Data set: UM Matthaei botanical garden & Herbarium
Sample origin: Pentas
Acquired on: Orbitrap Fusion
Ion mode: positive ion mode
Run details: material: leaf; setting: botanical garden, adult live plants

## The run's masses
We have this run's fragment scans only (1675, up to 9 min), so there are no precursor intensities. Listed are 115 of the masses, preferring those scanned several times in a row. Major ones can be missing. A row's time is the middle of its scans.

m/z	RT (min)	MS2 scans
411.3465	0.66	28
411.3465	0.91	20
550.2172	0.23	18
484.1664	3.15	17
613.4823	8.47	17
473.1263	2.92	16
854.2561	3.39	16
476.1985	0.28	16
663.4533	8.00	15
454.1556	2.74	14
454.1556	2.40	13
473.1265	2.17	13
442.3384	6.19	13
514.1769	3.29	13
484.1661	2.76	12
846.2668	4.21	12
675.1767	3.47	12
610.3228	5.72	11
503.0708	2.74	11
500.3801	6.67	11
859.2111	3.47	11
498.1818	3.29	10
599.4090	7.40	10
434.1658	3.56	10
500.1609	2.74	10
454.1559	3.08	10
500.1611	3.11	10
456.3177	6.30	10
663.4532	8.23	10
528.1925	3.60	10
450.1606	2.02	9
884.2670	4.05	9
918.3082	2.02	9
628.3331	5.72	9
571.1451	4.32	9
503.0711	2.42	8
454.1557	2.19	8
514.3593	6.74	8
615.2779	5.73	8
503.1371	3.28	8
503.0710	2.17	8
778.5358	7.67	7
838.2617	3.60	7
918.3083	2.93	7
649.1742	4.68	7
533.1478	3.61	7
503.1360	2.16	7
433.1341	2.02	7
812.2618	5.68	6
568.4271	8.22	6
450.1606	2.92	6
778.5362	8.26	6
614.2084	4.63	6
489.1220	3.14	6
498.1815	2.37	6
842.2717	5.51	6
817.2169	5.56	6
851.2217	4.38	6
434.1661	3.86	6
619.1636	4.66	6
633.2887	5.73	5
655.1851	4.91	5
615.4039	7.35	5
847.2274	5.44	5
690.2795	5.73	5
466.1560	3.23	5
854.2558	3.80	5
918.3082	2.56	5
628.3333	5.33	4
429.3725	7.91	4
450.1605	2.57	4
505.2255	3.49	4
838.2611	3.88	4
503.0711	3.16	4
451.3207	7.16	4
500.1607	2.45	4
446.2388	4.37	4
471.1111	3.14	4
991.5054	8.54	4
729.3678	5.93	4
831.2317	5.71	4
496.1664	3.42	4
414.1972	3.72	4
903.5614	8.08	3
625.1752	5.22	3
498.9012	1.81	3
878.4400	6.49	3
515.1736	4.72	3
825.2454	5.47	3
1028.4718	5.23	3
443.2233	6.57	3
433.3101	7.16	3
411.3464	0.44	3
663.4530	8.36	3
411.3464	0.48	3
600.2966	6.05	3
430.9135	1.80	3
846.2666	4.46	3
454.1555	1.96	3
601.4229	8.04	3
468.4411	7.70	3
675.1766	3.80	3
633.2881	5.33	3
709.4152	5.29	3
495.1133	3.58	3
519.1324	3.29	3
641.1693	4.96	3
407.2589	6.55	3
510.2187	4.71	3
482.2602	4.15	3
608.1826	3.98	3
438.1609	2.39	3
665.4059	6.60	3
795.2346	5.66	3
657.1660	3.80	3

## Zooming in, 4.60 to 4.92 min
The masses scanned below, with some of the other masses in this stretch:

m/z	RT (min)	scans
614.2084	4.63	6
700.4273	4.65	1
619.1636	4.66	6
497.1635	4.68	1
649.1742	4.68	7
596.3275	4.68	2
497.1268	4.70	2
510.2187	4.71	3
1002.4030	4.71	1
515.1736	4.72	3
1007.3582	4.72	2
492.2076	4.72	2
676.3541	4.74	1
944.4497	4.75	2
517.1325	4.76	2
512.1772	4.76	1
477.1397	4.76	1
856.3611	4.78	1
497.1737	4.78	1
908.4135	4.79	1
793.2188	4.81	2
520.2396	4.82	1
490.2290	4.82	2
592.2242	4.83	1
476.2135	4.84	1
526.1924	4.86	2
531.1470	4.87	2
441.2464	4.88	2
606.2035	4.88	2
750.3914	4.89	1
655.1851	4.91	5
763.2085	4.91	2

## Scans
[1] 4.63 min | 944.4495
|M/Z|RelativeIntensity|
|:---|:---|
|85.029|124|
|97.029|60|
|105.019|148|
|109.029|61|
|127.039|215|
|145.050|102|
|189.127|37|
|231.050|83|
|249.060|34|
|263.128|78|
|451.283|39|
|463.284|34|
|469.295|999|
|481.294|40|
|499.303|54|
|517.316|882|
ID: Ion formula probably C45H70NO20+. Estimated probability 0.51.
Annotated peaks: 517.316: C30H45O7+; 499.303: C30H43O6+; 481.294: C30H41O5+; 469.295: C29H41O5+; 263.128: C15H19O4+; 231.050: C9H11O7+; 145.050: C6H9O4+; 127.039: C6H7O3+; 109.029: C6H5O2+; 105.019: C3H5O4+; 97.029: C5H5O2+; 85.029: C4H5O2+

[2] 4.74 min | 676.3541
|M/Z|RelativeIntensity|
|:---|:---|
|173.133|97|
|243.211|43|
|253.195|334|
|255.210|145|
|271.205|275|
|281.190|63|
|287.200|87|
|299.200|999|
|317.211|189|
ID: C32H54NO14+; most likely C32H50O14 as [M+NH4]+. No structure assigned. Estimated probability 0.98. Likely class: Prenol lipids.
Annotated peaks: 317.211: C20H29O3+; 299.200: C20H27O2+; 287.200: C19H27O2+; 281.190: C20H25O+; 271.205: C19H27O+; 255.210: C19H27+; 253.195: C19H25+; 243.211: C18H27+; 173.133: C13H17+

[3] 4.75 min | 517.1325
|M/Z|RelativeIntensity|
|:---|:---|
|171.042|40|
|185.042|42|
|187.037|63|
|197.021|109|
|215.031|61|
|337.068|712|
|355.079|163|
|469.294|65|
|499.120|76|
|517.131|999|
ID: C23H26NaO12+; most likely C23H26O12 as [M+Na]+. No structure assigned. Estimated probability 0.99. Likely class: Prenol lipids.
Annotated peaks: 517.131: C23H26NaO12+ (precursor); 499.120: C23H24NaO11+ (loss of H2O); 355.079: C17H16NaO7+ (loss of C6H10O5); 337.068: C17H14NaO6+ (loss of C6H12O6); 215.031: C10H8NaO4+; 197.021: C10H6NaO3+; 187.037: C9H8NaO3+; 185.042: C6H10NaO5+; 171.042: C9H8NaO2+
Candidates for C23H26O12 [M+Na]+, with the chance of each: O=C(O)C1=COC(OC2OC(CO)C(O)C(O)C2O)C2C(COC(=O)c3ccccc3)=CCC12O: 44%; other: 56%

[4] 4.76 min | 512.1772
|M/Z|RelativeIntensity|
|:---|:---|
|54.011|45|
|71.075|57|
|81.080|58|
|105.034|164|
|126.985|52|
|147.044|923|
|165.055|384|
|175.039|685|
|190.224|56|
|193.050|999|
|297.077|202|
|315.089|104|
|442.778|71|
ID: Comes out with scan 3, and the two masses fit one molecule, C23H26O12, as [M+Na]+ there and [M+NH4]+ here. Tentatively O=C(O)C1=COC(OC2OC(CO)C(O)C(O)C2O)C2C(COC(=O)c3ccccc3)=CCC12O or a related isomer (C23H26O12, [M+NH4]+). Estimated probability 0.51. Likely class: Prenol lipids.
Annotated peaks: 315.089: C20H13NO3+•; 193.050: C10H9O4+; 175.039: C10H7O3+; 165.055: C9H9O3+; 147.044: C9H7O2+; 105.034: C7H5O+
Candidates for C23H26O12 [M+NH4]+, with the chance of each: O=C(O)C1=COC(OC2OC(CO)C(O)C(O)C2O)C2C(COC(=O)c3ccccc3)=CCC12O: 20%; O=C(O)C1=COC(OC2OC(CO)C(O)C(O)C2O)C2C(COC(=O)c3ccccc3)=CC(O)C12: 18%; other: 62%

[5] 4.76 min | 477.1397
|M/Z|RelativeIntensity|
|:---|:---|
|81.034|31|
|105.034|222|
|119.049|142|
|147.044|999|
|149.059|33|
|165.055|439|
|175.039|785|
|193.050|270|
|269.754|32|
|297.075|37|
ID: Comes out with scan 4, and the two masses fit one molecule, C23H26O12, as [M+NH4]+ there and [M+H-H2O]+ here. From this scan alone: Tentatively O=C1OC2C=C(COC(=O)c3ccccc3)C3C(OC4OC(CO)C(O)C(O)C4O)OC=C1C23 or a related isomer (C23H24O11, [M+H]+). Estimated probability 0.51. Likely class: Prenol lipids.
Annotated peaks: 193.050: C10H9O4+; 175.039: C10H7O3+; 165.055: C9H9O3+; 147.044: C9H7O2+; 119.049: C8H7O+; 105.034: C7H5O+
Candidates, with the chance of each: O=C1OC2C=C(COC(=O)c3ccccc3)C3C(OC4OC(CO)C(O)C(O)C4O)OC=C1C23 as [M+H]+: 35%; O=C(O)C1=COC(OC2OC(CO)C(O)C(O)C2O)C2C(COC(=O)c3ccccc3)=CC(O)C12 as [M+H-H2O]+: 8%; O=C(O)C1=COC(OC2OC(CO)C(O)C(O)C2O)C2C(COC(=O)c3ccccc3)=CCC12O as [M+H-H2O]+: 6%; other: 51%

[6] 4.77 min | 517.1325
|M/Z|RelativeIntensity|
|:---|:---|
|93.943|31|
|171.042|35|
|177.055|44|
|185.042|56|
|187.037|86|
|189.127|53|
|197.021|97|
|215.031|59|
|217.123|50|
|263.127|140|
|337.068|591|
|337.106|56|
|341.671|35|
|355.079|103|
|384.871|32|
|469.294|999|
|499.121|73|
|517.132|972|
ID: Comes out with scan 4, and the two masses fit one molecule, C23H26O12, as [M+NH4]+ there and [M+Na]+ here. The ion is then C23H26NaO12+.

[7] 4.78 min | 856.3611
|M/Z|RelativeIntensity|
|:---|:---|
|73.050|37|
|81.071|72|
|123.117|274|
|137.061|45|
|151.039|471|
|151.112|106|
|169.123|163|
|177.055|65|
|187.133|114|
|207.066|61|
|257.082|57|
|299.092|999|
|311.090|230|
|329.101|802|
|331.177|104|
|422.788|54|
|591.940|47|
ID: Fragments with one fitting formula: 169.123 C10H17O2+, 151.112 C10H15O+, 123.117 C9H15+, 81.071 C6H9+.

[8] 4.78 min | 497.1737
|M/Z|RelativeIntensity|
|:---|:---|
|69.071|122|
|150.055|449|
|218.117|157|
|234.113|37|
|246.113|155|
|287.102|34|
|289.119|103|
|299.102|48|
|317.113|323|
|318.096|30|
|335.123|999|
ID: C22H29N2O11+; most likely C22H28N2O11 as [M+H]+. No structure assigned. Estimated probability 0.72.
Annotated peaks: 335.123: C16H19N2O6+ (loss of C6H10O5); 317.113: C16H17N2O5+ (loss of C6H12O6); 299.102: C16H15N2O4+ (loss of C6H14O7); 289.119: C15H17N2O4+; 246.113: C14H16NO3+; 218.117: C13H16NO2+; 150.055: C8H8NO2+; 69.071: C5H9+

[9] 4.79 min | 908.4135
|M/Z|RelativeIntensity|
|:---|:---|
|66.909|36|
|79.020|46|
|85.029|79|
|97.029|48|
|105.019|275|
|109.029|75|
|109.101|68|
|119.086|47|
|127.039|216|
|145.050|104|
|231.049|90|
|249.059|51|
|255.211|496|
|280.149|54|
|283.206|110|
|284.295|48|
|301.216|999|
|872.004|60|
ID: Ion formula probably C41H66NO21+. Estimated probability 0.54.
Annotated peaks: 301.216: C20H29O2+; 284.295: C18H38NO+; 283.206: C20H27O+; 255.211: C19H27+; 145.050: C6H9O4+; 127.039: C6H7O3+; 119.086: C9H11+; 109.101: C8H13+; 109.029: C6H5O2+; 105.019: C3H5O4+; 97.029: C5H5O2+; 85.029: C4H5O2+
Candidates for C41H62O21 [M+NH4]+, with the chance of each: C=C1CC23CCC4C(C)(C(=O)OC5OC(COC(=O)CC(=O)O)C(O)C(O)C5O)CCCC4(C)C2CCC1(OC1OC(CO)C(O)C(O)C1OC1OC(CO)C(O)C(O)C1O)C3: 34%; C=C1CC23CCC4C(C)(C(=O)OC5OC(CO)C(O)C(O)C5O)CCCC4(C)C2CCC1(OC1OC(CO)C(O)C(O)C1OC1OC(COC(=O)CC(=O)O)C(O)C(O)C1O)C3: 5%; other: 61%

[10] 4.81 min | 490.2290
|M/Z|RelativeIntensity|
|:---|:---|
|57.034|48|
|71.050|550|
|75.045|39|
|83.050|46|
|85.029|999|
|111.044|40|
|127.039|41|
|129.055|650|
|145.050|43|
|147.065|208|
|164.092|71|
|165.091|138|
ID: Tentatively Eugenol rutinoside, C=CCc1ccc(OC2OC(COC3OC(C)C(O)C(O)C3O)C(O)C(O)C2O)c(OC)c1 or a related isomer (C22H32O11, [M+NH4]+). Estimated probability 0.52.
Annotated peaks: 165.091: C10H13O2+; 164.092: C6H14NO4+; 147.065: C6H11O4+; 145.050: C6H9O4+; 129.055: C6H9O3+; 127.039: C6H7O3+; 111.044: C6H7O2+; 85.029: C4H5O2+; 83.050: C5H7O+; 71.050: C4H7O+; 57.034: C3H5O+
Candidates for C22H32O11 [M+NH4]+, with the chance of each: Eugenol rutinoside, C=CCc1ccc(OC2OC(COC3OC(C)C(O)C(O)C3O)C(O)C(O)C2O)c(OC)c1: 35%; other: 65%

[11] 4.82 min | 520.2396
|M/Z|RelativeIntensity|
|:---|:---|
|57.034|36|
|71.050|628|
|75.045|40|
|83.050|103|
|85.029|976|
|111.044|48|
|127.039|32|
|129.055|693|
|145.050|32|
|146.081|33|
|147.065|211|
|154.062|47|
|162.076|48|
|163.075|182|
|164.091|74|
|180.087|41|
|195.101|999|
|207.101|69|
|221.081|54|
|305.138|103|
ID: Tentatively C=CCc1cc(OC)c(OC2OC(COC3OC(C)C(O)C(O)C3O)C(O)C(O)C2O)c(OC)c1 or a related isomer (C23H34O12, [M+NH4]+). Estimated probability 0.52. Likely class: Organooxygen compounds.
Annotated peaks: 221.081: C12H13O4+; 207.101: C12H15O3+; 195.101: C11H15O3+; 180.087: C6H14NO5+; 164.091: C6H14NO4+; 163.075: C10H11O2+; 162.076: C6H12NO4+; 147.065: C6H11O4+; 129.055: C6H9O3+; 111.044: C6H7O2+; 85.029: C4H5O2+; 83.050: C5H7O+; 75.045: C3H7O2+; 71.050: C4H7O+
Candidates for C23H34O12 [M+NH4]+, with the chance of each: C=CCc1cc(OC)c(OC2OC(COC3OC(C)C(O)C(O)C3O)C(O)C(O)C2O)c(OC)c1: 38%; other: 62%

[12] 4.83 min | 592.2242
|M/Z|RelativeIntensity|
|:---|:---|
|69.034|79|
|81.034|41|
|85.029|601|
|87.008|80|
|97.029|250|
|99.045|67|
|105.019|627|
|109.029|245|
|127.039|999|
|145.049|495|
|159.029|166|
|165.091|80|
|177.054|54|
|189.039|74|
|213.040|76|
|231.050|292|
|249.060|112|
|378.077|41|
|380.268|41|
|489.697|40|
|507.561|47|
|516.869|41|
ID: C25H38NO15+; most likely C25H34O15 as [M+NH4]+. No structure assigned. Estimated probability 0.94.
Annotated peaks: 249.060: C9H13O8+; 231.050: C9H11O7+; 213.040: C9H9O6+; 165.091: C10H13O2+; 159.029: C6H7O5+; 145.049: C6H9O4+; 127.039: C6H7O3+; 109.029: C6H5O2+; 105.019: C3H5O4+; 99.045: C5H7O2+; 97.029: C5H5O2+; 87.008: C3H3O3+; 85.029: C4H5O2+; 81.034: C5H5O+; 69.034: C4H5O+

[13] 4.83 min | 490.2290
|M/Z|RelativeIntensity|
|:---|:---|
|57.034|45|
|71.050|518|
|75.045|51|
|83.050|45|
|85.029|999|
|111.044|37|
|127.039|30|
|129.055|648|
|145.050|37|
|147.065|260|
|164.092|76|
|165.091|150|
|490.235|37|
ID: Tentatively Eugenol rutinoside, C=CCc1ccc(OC2OC(COC3OC(C)C(O)C(O)C3O)C(O)C(O)C2O)c(OC)c1 or a related isomer (C22H32O11, [M+NH4]+). Estimated probability 0.52.
Annotated peaks: 165.091: C10H13O2+; 164.092: C6H14NO4+; 147.065: C6H11O4+; 129.055: C6H9O3+; 85.029: C4H5O2+; 83.050: C5H7O+; 75.045: C3H7O2+; 71.050: C4H7O+; 57.034: C3H5O+
Candidates for C22H32O11 [M+NH4]+, with the chance of each: Eugenol rutinoside, C=CCc1ccc(OC2OC(COC3OC(C)C(O)C(O)C3O)C(O)C(O)C2O)c(OC)c1: 35%; other: 65%

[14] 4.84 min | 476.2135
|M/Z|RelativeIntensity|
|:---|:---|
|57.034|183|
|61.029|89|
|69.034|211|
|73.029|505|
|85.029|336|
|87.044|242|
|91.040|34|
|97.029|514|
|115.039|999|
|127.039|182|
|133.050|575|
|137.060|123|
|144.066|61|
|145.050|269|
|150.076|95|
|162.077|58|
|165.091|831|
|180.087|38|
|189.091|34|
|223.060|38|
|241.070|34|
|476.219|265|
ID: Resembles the [M+NH4]+ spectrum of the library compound (CC(C)=CCc1cc(OC2OC(COC3OCC(O)(CO)C3O)C(O)C(O)C2O)ccc1O, m/z 490.2283); the precursor differs by -CH2. Likely C21H30O11, observed as [M+NH4]+. Treat the relationship as a lead only.
Annotated peaks: 476.219: C21H34NO11+ (precursor); 241.070: C11H13O6+; 223.060: C11H11O5+; 189.091: C12H13O2+; 180.087: C6H14NO5+; 165.091: C10H13O2+; 150.076: C5H12NO4+; 145.050: C6H9O4+; 133.050: C5H9O4+; 127.039: C6H7O3+; 115.039: C5H7O3+; 97.029: C5H5O2+; 87.044: C4H7O2+; 85.029: C4H5O2+; 73.029: C3H5O2+; 69.034: C4H5O+; 61.029: C2H5O2+; 57.034: C3H5O+

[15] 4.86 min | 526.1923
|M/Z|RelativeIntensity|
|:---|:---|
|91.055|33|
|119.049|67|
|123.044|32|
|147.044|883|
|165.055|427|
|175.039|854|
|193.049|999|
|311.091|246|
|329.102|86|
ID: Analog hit: Asperulosidic acid | CC(=O)OCC1=CC(O)C2C(C(=O)O)=COC(OC3OC(CO)C(O)C(O)C3O)C12 | [M+NH4]+ | delta +76.0313 | +C6H4. Formula C24H28O12, [M+NH4]+.
Annotated peaks: 329.102: C18H17O6+ (loss of C6H15NO6); 193.049: C10H9O4+; 175.039: C10H7O3+; 165.055: C9H9O3+; 147.044: C9H7O2+; 123.044: C7H7O2+; 119.049: C8H7O+; 91.055: C7H7+

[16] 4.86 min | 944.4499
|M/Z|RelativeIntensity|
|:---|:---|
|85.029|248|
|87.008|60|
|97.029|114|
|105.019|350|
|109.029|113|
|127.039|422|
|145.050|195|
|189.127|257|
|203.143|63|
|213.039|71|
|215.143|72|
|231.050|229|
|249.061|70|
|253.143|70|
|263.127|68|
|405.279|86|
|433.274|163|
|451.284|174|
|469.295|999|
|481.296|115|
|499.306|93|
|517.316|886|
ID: Ion formula probably C45H70NO20+. Estimated probability 0.51.
Annotated peaks: 517.316: C30H45O7+; 499.306: C30H43O6+; 481.296: C30H41O5+; 469.295: C29H41O5+; 451.284: C29H39O4+; 433.274: C29H37O3+; 405.279: C28H37O2+; 263.127: C15H19O4+; 253.143: C14H21O4+; 249.061: C9H13O8+; 231.050: C9H11O7+; 215.143: C15H19O+; 213.039: C9H9O6+; 203.143: C14H19O+; 189.127: C13H17O+; 145.050: C6H9O4+; 127.039: C6H7O3+; 109.029: C6H5O2+; 105.019: C3H5O4+; 97.029: C5H5O2+; 87.008: C3H3O3+; 85.029: C4H5O2+

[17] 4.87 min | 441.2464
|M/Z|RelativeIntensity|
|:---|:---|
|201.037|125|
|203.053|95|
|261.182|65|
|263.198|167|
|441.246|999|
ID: C21H38NaO8+; most likely C21H38O8 as [M+Na]+. No structure assigned. Estimated probability 0.99.
Annotated peaks: 441.246: C21H38NaO8+ (precursor); 263.198: C15H28NaO2+ (loss of C6H10O6); 261.182: C15H26NaO2+ (loss of C6H12O6); 203.053: C6H12NaO6+; 201.037: C6H10NaO6+

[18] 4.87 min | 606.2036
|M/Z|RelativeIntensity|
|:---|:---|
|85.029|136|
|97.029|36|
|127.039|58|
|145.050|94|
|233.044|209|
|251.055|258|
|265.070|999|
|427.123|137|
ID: C25H36NO16+; most likely C25H32O16 as [M+NH4]+. No structure assigned. Estimated probability 0.98.
Annotated peaks: 427.123: C19H23O11+ (loss of C6H13NO5); 265.070: C13H13O6+; 251.055: C12H11O6+; 233.044: C12H9O5+; 145.050: C6H9O4+; 127.039: C6H7O3+; 85.029: C4H5O2+

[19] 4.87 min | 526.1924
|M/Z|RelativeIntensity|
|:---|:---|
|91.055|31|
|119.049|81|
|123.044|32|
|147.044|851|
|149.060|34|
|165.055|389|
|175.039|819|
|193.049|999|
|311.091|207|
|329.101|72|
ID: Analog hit: Asperulosidic acid | CC(=O)OCC1=CC(O)C2C(C(=O)O)=COC(OC3OC(CO)C(O)C(O)C3O)C12 | [M+NH4]+ | delta +76.0313 | +C6H4. Formula C24H28O12, [M+NH4]+. The link is tentative.
Annotated peaks: 329.101: C18H17O6+ (loss of C6H15NO6); 193.049: C10H9O4+; 175.039: C10H7O3+; 165.055: C9H9O3+; 149.060: C9H9O2+; 147.044: C9H7O2+; 123.044: C7H7O2+; 119.049: C8H7O+; 91.055: C7H7+

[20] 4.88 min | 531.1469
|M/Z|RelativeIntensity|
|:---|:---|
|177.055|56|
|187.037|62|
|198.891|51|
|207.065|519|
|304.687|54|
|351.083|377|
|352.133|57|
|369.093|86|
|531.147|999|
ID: Elutes with scan 15, and the two masses fit one molecule, C24H28O12, as [M+NH4]+ there and [M+Na]+ here. So this ion is probably C24H28NaO12+.
Annotated peaks: 531.147: C24H28NaO12+ (precursor); 369.093: C18H18NaO7+ (loss of C6H10O5); 351.083: C18H16NaO6+ (loss of C6H12O6); 207.065: C11H11O4+; 187.037: C9H8NaO3+; 177.055: C10H9O3+
Candidates for C24H28O12 [M+Na]+, with the chance of each: COC(=O)C1=COC(OC2OC(CO)C(O)C(O)C2O)C2C1C=CC2(O)COC(=O)c1ccccc1: 16%; other: 84%

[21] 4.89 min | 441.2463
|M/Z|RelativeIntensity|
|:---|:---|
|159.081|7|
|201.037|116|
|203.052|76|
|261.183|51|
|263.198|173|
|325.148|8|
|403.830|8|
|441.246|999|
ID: C21H38NaO8+; most likely C21H38O8 as [M+Na]+. No structure assigned. Estimated probability 0.99.
Annotated peaks: 441.246: C21H38NaO8+ (precursor); 263.198: C15H28NaO2+ (loss of C6H10O6); 261.183: C15H26NaO2+ (loss of C6H12O6); 203.052: C6H12NaO6+; 201.037: C6H10NaO6+

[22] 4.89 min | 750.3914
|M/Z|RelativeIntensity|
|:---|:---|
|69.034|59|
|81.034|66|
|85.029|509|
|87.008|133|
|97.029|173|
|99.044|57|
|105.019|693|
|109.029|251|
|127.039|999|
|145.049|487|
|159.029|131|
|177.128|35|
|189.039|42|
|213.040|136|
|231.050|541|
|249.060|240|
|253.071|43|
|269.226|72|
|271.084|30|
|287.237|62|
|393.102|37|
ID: C35H60NO16+; most likely C35H56O16 as [M+NH4]+. No structure assigned. Estimated probability 0.82.
Annotated peaks: 287.237: C20H31O+; 269.226: C20H29+; 253.071: C12H13O6+; 249.060: C9H13O8+; 231.050: C9H11O7+; 213.040: C9H9O6+; 189.039: C7H9O6+; 159.029: C6H7O5+; 145.049: C6H9O4+; 127.039: C6H7O3+; 109.029: C6H5O2+; 105.019: C3H5O4+; 99.044: C5H7O2+; 97.029: C5H5O2+; 87.008: C3H3O3+; 85.029: C4H5O2+; 81.034: C5H5O+; 69.034: C4H5O+

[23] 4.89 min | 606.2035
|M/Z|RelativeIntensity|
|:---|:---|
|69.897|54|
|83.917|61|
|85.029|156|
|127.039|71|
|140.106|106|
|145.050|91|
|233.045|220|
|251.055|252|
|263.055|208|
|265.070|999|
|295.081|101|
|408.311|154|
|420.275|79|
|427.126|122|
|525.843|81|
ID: C25H36NO16+; most likely C25H32O16 as [M+NH4]+. No structure assigned. Estimated probability 0.93.
Annotated peaks: 427.126: C19H23O11+ (loss of C6H13NO5); 295.081: C14H15O7+; 265.070: C13H13O6+; 263.055: C13H11O6+; 251.055: C12H11O6+; 233.045: C12H9O5+; 145.050: C6H9O4+; 127.039: C6H7O3+; 85.029: C4H5O2+

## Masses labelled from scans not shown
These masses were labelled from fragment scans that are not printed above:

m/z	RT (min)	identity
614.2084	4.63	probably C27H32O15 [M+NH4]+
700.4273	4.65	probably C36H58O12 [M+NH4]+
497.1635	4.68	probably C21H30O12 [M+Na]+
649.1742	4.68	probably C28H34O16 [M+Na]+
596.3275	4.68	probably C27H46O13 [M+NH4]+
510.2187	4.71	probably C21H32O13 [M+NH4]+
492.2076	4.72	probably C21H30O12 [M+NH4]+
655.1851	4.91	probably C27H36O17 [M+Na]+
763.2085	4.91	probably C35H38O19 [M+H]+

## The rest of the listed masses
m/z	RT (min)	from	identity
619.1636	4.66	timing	probably [M+Na]+ of the molecule that gives 614.2084 (C27H32O15)
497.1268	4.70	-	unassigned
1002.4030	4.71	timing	probably [2M+NH4]+ of the molecule that gives 510.2187 (C21H32O13)
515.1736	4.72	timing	probably [M+Na]+ of the molecule that gives 510.2187 (C21H32O13)
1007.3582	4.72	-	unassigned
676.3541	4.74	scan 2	probably C32H50O14 [M+NH4]+
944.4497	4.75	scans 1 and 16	tentatively C45H70NO20+
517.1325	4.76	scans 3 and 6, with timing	probably [M+Na]+ of the molecule that gives 512.1772 (C23H26O12)
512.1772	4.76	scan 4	tentatively O=C(O)C1=COC(OC2OC(CO)C(O)C(O)C2O)C2C(COC(=O)c3ccccc3)=CCC12O or an isomer, C23H26O12 [M+NH4]+
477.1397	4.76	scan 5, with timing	tentatively O=C1OC2C=C(COC(=O)c3ccccc3)C3C(OC4OC(CO)C(O)C(O)C4O)OC=C1C23 or an isomer, C23H24O11 [M+H]+, though it may just be [M+H-H2O]+ of the molecule that gives 512.1772 (C23H26O12)
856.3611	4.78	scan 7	unassigned
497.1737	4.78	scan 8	probably C22H28N2O11 [M+H]+
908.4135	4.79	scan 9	tentatively C41H66NO21+
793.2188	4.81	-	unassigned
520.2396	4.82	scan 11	tentatively C=CCc1cc(OC)c(OC2OC(COC3OC(C)C(O)C(O)C3O)C(O)C(O)C2O)c(OC)c1 or an isomer, C23H34O12 [M+NH4]+
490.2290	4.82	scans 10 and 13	tentatively Eugenol rutinoside or an isomer, C22H32O11 [M+NH4]+
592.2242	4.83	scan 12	probably C25H34O15 [M+NH4]+
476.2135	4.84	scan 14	probably C21H30O11 [M+NH4]+
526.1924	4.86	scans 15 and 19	probably C24H28O12 [M+NH4]+
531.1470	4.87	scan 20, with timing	probably [M+Na]+ of the molecule that gives 526.1924 (C24H28O12)
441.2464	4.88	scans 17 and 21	probably C21H38O8 [M+Na]+
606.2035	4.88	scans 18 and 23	probably C25H32O16 [M+NH4]+
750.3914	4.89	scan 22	probably C35H56O16 [M+NH4]+

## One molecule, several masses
- At 4.63 min, 2 masses probably come from one molecule, C27H32O15: 614.2084 [M+NH4]+ and 619.1636 [M+Na]+.
- At 4.71 min, 3 masses probably come from one molecule, C21H32O13: 510.2187 [M+NH4]+, 515.1736 [M+Na]+ and 1002.4030 [2M+NH4]+.
- At 4.76 min, 2 masses probably come from one molecule, tentatively O=C(O)C1=COC(OC2OC(CO)C(O)C(O)C2O)C2C(COC(=O)c3ccccc3)=CCC12O or an isomer (C23H26O12): 512.1772 [M+NH4]+ and 517.1325 [M+Na]+.
- At 4.86 min, 2 masses probably come from one molecule, C24H28O12: 526.1924 [M+NH4]+ and 531.1470 [M+Na]+.